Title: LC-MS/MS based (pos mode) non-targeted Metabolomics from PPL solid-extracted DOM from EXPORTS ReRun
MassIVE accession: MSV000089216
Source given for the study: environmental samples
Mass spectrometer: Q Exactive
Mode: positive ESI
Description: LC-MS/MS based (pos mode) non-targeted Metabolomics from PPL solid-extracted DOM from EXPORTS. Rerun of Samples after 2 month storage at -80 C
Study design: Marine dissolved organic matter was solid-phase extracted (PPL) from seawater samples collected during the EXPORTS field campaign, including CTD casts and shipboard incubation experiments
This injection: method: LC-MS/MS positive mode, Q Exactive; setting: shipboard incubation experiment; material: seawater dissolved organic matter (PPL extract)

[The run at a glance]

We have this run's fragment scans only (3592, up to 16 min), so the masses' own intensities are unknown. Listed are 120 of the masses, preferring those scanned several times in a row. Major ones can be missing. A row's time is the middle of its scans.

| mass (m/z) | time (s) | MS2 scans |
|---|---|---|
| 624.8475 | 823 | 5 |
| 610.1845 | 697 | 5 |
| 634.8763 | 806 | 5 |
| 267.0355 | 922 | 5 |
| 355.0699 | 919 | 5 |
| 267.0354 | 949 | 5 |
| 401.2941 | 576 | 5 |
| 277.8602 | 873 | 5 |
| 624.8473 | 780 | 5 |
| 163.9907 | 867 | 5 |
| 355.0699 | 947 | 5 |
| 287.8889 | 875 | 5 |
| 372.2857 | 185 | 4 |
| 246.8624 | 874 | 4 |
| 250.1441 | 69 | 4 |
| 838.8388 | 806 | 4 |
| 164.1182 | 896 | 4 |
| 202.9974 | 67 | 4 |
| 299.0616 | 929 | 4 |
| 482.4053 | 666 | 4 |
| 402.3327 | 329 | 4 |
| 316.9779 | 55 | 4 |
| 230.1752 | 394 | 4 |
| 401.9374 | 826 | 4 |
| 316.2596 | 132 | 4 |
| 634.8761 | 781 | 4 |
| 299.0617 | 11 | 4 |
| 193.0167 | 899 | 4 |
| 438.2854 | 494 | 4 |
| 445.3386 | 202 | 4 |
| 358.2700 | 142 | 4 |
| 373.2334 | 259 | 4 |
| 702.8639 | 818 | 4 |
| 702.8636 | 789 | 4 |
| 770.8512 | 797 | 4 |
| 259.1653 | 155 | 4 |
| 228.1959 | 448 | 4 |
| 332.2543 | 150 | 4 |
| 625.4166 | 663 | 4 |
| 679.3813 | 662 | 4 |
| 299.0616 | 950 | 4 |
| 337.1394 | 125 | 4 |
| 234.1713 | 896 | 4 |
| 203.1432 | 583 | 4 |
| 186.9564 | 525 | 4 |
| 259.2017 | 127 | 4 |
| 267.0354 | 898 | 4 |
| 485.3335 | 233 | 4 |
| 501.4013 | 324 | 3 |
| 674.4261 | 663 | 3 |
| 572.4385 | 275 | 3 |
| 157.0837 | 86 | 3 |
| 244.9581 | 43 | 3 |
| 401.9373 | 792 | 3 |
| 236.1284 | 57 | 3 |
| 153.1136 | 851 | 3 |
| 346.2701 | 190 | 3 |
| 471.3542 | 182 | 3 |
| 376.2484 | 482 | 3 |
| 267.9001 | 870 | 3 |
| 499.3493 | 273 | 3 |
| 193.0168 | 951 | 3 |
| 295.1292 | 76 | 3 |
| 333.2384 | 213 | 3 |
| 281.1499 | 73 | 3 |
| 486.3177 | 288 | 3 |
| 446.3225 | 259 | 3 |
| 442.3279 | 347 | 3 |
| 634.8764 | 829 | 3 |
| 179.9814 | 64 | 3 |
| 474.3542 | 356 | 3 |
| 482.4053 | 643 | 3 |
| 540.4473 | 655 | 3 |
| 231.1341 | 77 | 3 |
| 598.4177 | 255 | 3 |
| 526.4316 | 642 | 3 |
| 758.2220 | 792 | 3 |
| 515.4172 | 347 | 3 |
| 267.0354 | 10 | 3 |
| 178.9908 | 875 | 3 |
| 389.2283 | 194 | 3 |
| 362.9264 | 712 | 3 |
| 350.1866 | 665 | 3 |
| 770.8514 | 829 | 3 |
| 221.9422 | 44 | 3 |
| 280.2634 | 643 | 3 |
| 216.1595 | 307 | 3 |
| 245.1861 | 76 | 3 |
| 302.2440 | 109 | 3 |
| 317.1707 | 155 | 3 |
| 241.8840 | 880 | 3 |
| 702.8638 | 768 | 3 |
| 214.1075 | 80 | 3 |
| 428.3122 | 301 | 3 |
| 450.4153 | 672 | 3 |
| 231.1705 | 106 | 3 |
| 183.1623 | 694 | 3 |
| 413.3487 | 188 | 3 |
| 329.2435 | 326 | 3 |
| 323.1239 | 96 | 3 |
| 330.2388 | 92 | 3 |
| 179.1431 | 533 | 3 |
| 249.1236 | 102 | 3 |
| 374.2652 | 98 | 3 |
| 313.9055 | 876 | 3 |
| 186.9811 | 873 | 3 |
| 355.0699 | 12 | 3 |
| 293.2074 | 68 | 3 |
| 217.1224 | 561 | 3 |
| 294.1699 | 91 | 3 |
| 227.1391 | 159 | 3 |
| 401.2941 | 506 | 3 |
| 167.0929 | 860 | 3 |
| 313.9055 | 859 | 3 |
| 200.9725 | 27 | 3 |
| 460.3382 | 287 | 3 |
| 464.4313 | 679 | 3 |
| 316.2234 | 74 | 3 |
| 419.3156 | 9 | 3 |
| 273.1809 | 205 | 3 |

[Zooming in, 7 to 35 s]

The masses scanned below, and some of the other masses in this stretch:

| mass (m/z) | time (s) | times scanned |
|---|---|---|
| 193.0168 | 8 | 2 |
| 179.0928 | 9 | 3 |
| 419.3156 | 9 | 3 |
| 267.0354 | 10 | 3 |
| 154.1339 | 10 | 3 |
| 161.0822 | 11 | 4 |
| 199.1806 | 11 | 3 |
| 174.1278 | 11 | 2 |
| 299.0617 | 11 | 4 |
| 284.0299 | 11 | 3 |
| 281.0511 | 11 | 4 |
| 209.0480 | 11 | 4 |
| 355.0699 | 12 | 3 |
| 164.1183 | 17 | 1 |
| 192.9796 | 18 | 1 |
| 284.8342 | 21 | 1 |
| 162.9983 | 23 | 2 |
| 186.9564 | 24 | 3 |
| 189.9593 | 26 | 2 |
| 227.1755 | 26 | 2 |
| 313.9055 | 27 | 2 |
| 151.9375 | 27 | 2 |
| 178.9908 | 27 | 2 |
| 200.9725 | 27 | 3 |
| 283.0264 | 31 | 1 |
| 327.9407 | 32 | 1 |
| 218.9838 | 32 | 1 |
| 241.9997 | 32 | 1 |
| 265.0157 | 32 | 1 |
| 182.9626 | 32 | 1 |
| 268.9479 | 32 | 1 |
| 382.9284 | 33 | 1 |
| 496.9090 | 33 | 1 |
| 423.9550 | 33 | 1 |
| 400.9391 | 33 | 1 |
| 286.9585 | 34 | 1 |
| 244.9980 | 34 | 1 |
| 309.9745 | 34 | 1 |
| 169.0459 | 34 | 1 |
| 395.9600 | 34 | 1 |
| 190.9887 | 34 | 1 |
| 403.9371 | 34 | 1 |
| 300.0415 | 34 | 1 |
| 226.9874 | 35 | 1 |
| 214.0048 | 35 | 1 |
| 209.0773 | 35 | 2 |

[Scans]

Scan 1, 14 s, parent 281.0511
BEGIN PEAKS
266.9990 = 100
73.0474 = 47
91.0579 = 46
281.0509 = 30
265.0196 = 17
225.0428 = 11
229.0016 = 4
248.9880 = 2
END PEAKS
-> Likely siloxane background ion. Estimated probability 0.95.

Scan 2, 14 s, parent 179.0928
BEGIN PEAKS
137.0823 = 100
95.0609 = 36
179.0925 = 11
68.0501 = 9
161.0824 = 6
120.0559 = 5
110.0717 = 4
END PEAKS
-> Composition C8H11N4O+; not identified further. Estimated probability 1.00.
Peaks: 179.0925: C8H11N4O+ (precursor); 161.0824: C8H9N4+; 137.0823: C6H9N4+; 120.0559: C6H6N3+; 95.0609: C5H7N2+; 68.0501: C4H6N+

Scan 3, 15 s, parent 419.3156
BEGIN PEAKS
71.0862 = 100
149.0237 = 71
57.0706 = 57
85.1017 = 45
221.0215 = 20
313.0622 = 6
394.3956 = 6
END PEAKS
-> Ion C26H43O4+, likely [M+H]+ of C26H42O4; structure open. Estimated probability 0.97. Likely class: Benzene and substituted derivatives.
Peaks: 149.0237: C8H5O3+; 85.1017: C6H13+; 71.0862: C5H11+; 57.0706: C4H9+

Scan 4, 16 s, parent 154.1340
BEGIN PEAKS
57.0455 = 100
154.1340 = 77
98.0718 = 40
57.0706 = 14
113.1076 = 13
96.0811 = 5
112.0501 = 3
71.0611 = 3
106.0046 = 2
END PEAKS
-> Ion C8H16N3+, likely [M+H]+ of C8H15N3; structure open. Estimated probability 0.90.
Peaks: 154.1340: C8H16N3+ (precursor); 113.1076: C6H13N2+; 98.0718: C4H8N3+; 96.0811: C6H10N+; 57.0706: C4H9+; 57.0455: C2H5N2+

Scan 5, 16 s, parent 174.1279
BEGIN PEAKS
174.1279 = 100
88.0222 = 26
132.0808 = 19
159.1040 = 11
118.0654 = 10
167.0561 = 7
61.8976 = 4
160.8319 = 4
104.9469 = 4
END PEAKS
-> Composition C12H16N+; not identified further.

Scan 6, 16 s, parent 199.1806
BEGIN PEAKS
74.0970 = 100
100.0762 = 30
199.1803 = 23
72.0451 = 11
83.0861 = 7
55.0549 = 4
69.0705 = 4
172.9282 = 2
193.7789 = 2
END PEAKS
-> Ion C11H23N2O+, likely [M+H]+ of C11H22N2O; structure open. Estimated probability 0.96. Likely class: Organic carbonic acids and derivatives.
Peaks: 199.1803: C11H23N2O+ (precursor); 100.0762: C5H10NO+; 83.0861: C6H11+; 74.0970: C4H12N+; 72.0451: C3H6NO+; 55.0549: C4H7+
Possible structures for C11H22N2O [M+H]+ (probability): 3-cyclohexyl-1,1-diethylurea, CCN(CC)C(=O)NC1CCCCC1 (20%); something else (80%)

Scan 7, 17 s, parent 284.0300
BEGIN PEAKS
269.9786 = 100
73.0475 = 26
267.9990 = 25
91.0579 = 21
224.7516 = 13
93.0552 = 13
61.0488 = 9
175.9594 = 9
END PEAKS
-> Likely inorganic or metal-containing ion. A better scan would help confirm this. Estimated probability 0.78.

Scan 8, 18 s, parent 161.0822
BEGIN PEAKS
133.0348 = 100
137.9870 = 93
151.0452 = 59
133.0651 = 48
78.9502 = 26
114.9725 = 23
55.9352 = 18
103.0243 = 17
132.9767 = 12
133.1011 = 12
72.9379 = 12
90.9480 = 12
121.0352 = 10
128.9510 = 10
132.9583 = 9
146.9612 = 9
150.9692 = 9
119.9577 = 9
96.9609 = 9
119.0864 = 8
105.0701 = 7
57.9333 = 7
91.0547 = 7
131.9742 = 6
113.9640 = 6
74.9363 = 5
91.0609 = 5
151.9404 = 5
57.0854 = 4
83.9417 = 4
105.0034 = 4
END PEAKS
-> Composition C8H9N4+; not identified further. A better scan would help confirm this. Much of the strong signal is not assigned to this ion.

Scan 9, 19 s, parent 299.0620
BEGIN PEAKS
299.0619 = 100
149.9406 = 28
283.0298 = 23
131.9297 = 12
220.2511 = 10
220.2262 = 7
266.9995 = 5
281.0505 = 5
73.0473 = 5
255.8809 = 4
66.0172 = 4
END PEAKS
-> Likely inorganic or metal-containing ion. A better scan would help confirm this. Estimated probability 0.78.

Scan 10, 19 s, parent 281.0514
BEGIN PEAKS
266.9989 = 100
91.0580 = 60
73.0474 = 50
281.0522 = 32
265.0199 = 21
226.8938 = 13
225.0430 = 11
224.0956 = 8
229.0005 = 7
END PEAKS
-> Likely siloxane background ion. Estimated probability 0.95.

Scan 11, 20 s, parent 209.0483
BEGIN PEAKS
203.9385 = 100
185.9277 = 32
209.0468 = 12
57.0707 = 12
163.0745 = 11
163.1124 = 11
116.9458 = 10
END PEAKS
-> Likely inorganic or metal-containing ion. A better scan would help confirm this. Estimated probability 0.78.

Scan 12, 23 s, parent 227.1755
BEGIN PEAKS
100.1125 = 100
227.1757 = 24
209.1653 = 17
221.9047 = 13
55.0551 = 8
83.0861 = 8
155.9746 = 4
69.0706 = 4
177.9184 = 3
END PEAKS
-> Composition C12H23N2O2+; not identified further. Estimated probability 0.99.
Peaks: 227.1757: C12H23N2O2+ (precursor); 209.1653: C12H21N2O+; 100.1125: C6H14N+; 83.0861: C6H11+; 69.0706: C5H9+; 55.0551: C4H7+

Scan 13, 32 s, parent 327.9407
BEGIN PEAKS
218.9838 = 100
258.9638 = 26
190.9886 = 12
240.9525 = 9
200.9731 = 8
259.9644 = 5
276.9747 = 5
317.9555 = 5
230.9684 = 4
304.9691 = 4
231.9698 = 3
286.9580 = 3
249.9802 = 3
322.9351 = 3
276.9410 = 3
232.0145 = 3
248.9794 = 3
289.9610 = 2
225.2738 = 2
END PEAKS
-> Likely inorganic or metal-containing ion. Estimated probability 0.65.

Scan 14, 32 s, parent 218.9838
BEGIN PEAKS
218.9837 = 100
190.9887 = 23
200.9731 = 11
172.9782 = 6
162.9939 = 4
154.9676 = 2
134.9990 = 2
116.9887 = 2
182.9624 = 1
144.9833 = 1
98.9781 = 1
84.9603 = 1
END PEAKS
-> Ion formula probably C7H4N2NaO3S+. The call may need more than this one scan. Estimated probability 0.69.
Peaks: 218.9837: C7H4N2NaO3S+ (precursor); 190.9887: C6H4N2NaO2S+; 162.9939: C5H4N2NaOS+; 134.9990: C4H4N2NaS+

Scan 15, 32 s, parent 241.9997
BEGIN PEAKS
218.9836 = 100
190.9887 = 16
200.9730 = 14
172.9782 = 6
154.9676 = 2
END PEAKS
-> Likely inorganic or metal-containing ion. Estimated probability 0.80.

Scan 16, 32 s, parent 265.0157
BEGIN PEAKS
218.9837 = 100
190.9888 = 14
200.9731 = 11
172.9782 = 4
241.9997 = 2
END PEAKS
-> Likely metal adduct ion. Estimated probability 0.66.

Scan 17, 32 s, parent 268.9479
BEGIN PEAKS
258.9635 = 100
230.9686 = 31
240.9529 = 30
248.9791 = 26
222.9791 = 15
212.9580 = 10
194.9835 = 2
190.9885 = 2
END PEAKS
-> Likely inorganic or metal-containing ion. Estimated probability 0.80.

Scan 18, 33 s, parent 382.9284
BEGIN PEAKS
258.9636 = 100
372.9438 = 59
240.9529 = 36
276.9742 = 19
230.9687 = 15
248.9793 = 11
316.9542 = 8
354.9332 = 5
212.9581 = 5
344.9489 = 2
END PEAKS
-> Likely inorganic or metal-containing ion. Estimated probability 0.80.

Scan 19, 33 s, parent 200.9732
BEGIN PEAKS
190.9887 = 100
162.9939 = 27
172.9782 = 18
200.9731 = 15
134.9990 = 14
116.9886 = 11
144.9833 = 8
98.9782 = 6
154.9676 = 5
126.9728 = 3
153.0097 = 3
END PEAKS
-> Likely calcium adduct ion: CaC8H3NO3+. Estimated probability 0.93.

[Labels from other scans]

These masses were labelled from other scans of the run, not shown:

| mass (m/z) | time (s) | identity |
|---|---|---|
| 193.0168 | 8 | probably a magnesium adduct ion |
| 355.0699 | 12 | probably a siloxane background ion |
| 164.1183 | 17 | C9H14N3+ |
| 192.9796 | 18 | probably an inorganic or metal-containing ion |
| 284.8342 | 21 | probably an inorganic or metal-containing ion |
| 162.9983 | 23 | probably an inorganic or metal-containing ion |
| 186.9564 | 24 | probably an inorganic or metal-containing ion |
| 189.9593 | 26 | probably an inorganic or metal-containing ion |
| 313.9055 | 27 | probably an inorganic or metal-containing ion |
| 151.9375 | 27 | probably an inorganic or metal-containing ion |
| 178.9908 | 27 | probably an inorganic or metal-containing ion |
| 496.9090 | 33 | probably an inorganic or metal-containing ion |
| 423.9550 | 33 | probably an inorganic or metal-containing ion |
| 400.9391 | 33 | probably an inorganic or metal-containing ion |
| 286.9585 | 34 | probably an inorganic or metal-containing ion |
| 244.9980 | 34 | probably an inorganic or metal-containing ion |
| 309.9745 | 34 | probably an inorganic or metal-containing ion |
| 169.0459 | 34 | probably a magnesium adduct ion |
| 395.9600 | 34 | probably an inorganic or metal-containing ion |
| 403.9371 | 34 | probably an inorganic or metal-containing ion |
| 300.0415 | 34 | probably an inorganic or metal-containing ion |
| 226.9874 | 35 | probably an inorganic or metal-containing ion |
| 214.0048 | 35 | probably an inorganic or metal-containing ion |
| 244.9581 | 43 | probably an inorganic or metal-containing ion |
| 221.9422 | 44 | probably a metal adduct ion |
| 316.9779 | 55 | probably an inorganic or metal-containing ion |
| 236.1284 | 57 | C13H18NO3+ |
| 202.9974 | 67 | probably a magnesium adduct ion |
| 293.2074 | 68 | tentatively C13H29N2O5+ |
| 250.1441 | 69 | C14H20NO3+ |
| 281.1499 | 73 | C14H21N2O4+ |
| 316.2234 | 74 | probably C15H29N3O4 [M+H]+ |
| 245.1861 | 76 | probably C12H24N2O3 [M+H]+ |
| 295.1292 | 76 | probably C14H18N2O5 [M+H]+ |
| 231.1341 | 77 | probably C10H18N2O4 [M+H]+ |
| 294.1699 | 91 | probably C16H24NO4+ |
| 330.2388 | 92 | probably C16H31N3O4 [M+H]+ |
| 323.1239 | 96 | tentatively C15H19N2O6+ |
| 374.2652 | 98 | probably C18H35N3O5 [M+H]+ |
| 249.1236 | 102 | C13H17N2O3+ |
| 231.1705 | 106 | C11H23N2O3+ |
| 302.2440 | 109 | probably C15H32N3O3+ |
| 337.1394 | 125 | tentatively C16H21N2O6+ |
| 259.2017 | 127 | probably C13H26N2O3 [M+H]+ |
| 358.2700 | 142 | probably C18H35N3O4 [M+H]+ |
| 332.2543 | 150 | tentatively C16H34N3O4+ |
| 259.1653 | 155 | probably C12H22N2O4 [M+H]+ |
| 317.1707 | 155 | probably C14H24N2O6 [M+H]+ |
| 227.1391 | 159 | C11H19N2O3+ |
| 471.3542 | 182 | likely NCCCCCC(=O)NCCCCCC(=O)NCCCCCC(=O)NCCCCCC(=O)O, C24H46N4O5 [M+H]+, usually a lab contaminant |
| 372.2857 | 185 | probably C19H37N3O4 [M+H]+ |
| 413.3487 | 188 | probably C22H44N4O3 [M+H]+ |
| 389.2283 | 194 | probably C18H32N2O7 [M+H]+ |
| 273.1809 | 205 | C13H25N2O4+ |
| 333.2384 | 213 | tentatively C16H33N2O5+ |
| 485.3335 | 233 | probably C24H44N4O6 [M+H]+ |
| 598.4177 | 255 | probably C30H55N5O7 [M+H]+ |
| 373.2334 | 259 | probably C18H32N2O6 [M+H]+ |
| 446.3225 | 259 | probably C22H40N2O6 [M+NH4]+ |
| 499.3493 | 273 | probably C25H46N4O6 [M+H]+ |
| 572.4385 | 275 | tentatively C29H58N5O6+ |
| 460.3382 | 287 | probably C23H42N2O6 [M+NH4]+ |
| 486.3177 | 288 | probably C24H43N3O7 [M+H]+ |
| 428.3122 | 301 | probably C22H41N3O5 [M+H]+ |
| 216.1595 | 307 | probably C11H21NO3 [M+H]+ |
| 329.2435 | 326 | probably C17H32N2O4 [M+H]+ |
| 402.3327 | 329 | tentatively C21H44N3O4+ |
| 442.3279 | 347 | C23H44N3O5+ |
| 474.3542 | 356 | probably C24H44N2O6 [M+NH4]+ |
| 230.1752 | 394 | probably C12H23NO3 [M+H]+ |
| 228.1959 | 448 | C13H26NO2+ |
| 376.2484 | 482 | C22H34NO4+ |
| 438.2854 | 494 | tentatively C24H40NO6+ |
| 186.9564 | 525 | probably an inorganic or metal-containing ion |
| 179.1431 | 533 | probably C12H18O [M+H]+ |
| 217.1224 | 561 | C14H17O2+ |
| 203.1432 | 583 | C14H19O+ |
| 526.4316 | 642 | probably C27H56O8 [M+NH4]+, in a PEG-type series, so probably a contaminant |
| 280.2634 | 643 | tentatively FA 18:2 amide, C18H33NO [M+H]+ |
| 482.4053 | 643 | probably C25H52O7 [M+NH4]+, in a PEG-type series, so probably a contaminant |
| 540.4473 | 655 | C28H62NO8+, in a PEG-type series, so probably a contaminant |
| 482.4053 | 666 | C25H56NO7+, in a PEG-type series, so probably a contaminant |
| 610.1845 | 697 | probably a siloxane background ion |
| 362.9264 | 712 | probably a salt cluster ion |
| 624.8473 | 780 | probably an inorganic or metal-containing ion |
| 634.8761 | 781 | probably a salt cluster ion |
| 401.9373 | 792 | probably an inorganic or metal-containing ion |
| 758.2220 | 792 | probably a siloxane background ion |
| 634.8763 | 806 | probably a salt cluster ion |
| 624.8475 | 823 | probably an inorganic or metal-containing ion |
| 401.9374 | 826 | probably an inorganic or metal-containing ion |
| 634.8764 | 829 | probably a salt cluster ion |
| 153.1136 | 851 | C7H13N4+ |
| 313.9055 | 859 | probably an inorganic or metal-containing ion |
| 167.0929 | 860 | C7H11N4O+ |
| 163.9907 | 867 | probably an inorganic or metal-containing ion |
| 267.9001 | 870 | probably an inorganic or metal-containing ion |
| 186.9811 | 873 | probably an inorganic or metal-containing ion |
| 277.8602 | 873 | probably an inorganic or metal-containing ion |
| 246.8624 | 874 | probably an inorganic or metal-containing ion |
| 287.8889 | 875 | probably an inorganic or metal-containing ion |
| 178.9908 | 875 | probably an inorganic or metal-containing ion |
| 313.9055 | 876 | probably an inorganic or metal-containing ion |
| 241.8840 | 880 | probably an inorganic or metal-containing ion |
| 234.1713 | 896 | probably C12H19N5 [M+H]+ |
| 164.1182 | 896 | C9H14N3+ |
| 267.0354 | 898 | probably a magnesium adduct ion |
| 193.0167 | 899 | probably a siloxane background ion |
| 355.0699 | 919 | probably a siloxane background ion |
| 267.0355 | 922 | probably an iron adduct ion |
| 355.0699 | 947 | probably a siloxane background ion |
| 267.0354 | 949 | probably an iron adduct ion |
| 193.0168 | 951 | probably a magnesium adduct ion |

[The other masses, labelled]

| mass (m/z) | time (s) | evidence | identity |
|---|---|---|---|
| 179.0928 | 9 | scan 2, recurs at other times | C8H11N4O+ (perhaps background, or a peak's tail) |
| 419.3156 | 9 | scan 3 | probably C26H42O4 [M+H]+ |
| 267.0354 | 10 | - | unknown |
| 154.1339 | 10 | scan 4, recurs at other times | probably C8H15N3 [M+H]+ (perhaps background, or a peak's tail) |
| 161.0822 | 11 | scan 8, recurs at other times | probably C8H9N4+ (the spectrum may be mixed) (perhaps background, or a peak's tail) |
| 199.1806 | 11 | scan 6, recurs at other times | probably C11H22N2O [M+H]+ (perhaps background, or a peak's tail) |
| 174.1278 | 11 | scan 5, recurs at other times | probably C12H16N+ (perhaps background, or a peak's tail) |
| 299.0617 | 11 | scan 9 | probably an inorganic or metal-containing ion |
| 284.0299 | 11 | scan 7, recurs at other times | probably an inorganic or metal-containing ion (perhaps background, or a peak's tail) |
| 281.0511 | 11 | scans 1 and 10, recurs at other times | probably a siloxane background ion (perhaps background, or a peak's tail) |
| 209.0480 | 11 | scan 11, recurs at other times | probably an inorganic or metal-containing ion (perhaps background, or a peak's tail) |
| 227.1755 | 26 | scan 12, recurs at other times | C12H23N2O2+ (perhaps background, or a peak's tail) |
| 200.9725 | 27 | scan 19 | probably a calcium adduct ion |
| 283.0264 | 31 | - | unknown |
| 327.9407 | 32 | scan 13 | probably an inorganic or metal-containing ion |
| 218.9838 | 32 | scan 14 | tentatively C7H4N2NaO3S+ |
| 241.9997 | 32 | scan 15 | probably an inorganic or metal-containing ion |
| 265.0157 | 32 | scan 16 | probably a metal adduct ion |
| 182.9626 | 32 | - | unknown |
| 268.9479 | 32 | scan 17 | probably an inorganic or metal-containing ion |
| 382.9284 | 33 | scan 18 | probably an inorganic or metal-containing ion |
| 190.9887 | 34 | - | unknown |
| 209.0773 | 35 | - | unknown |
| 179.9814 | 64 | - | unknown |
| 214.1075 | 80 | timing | probably [M+H-NH3]+ of the molecule that gives 231.1341 (C10H18N2O4) |
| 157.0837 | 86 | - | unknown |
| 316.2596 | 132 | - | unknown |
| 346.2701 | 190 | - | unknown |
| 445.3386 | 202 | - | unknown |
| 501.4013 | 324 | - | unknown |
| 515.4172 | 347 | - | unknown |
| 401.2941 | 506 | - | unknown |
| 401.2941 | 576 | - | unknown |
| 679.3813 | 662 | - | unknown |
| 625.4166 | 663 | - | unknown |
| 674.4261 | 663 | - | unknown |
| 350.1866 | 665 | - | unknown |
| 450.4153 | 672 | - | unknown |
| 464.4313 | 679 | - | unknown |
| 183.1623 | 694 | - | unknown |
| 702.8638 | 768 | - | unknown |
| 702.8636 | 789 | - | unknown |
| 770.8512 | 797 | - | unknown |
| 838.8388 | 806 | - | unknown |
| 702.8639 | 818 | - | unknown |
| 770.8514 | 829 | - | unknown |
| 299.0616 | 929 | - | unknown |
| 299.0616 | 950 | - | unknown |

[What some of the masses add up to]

- At 77 s, 2 masses probably come from one molecule, C10H18N2O4: 231.1341 [M+H]+ and 214.1075 [M+H-NH3]+.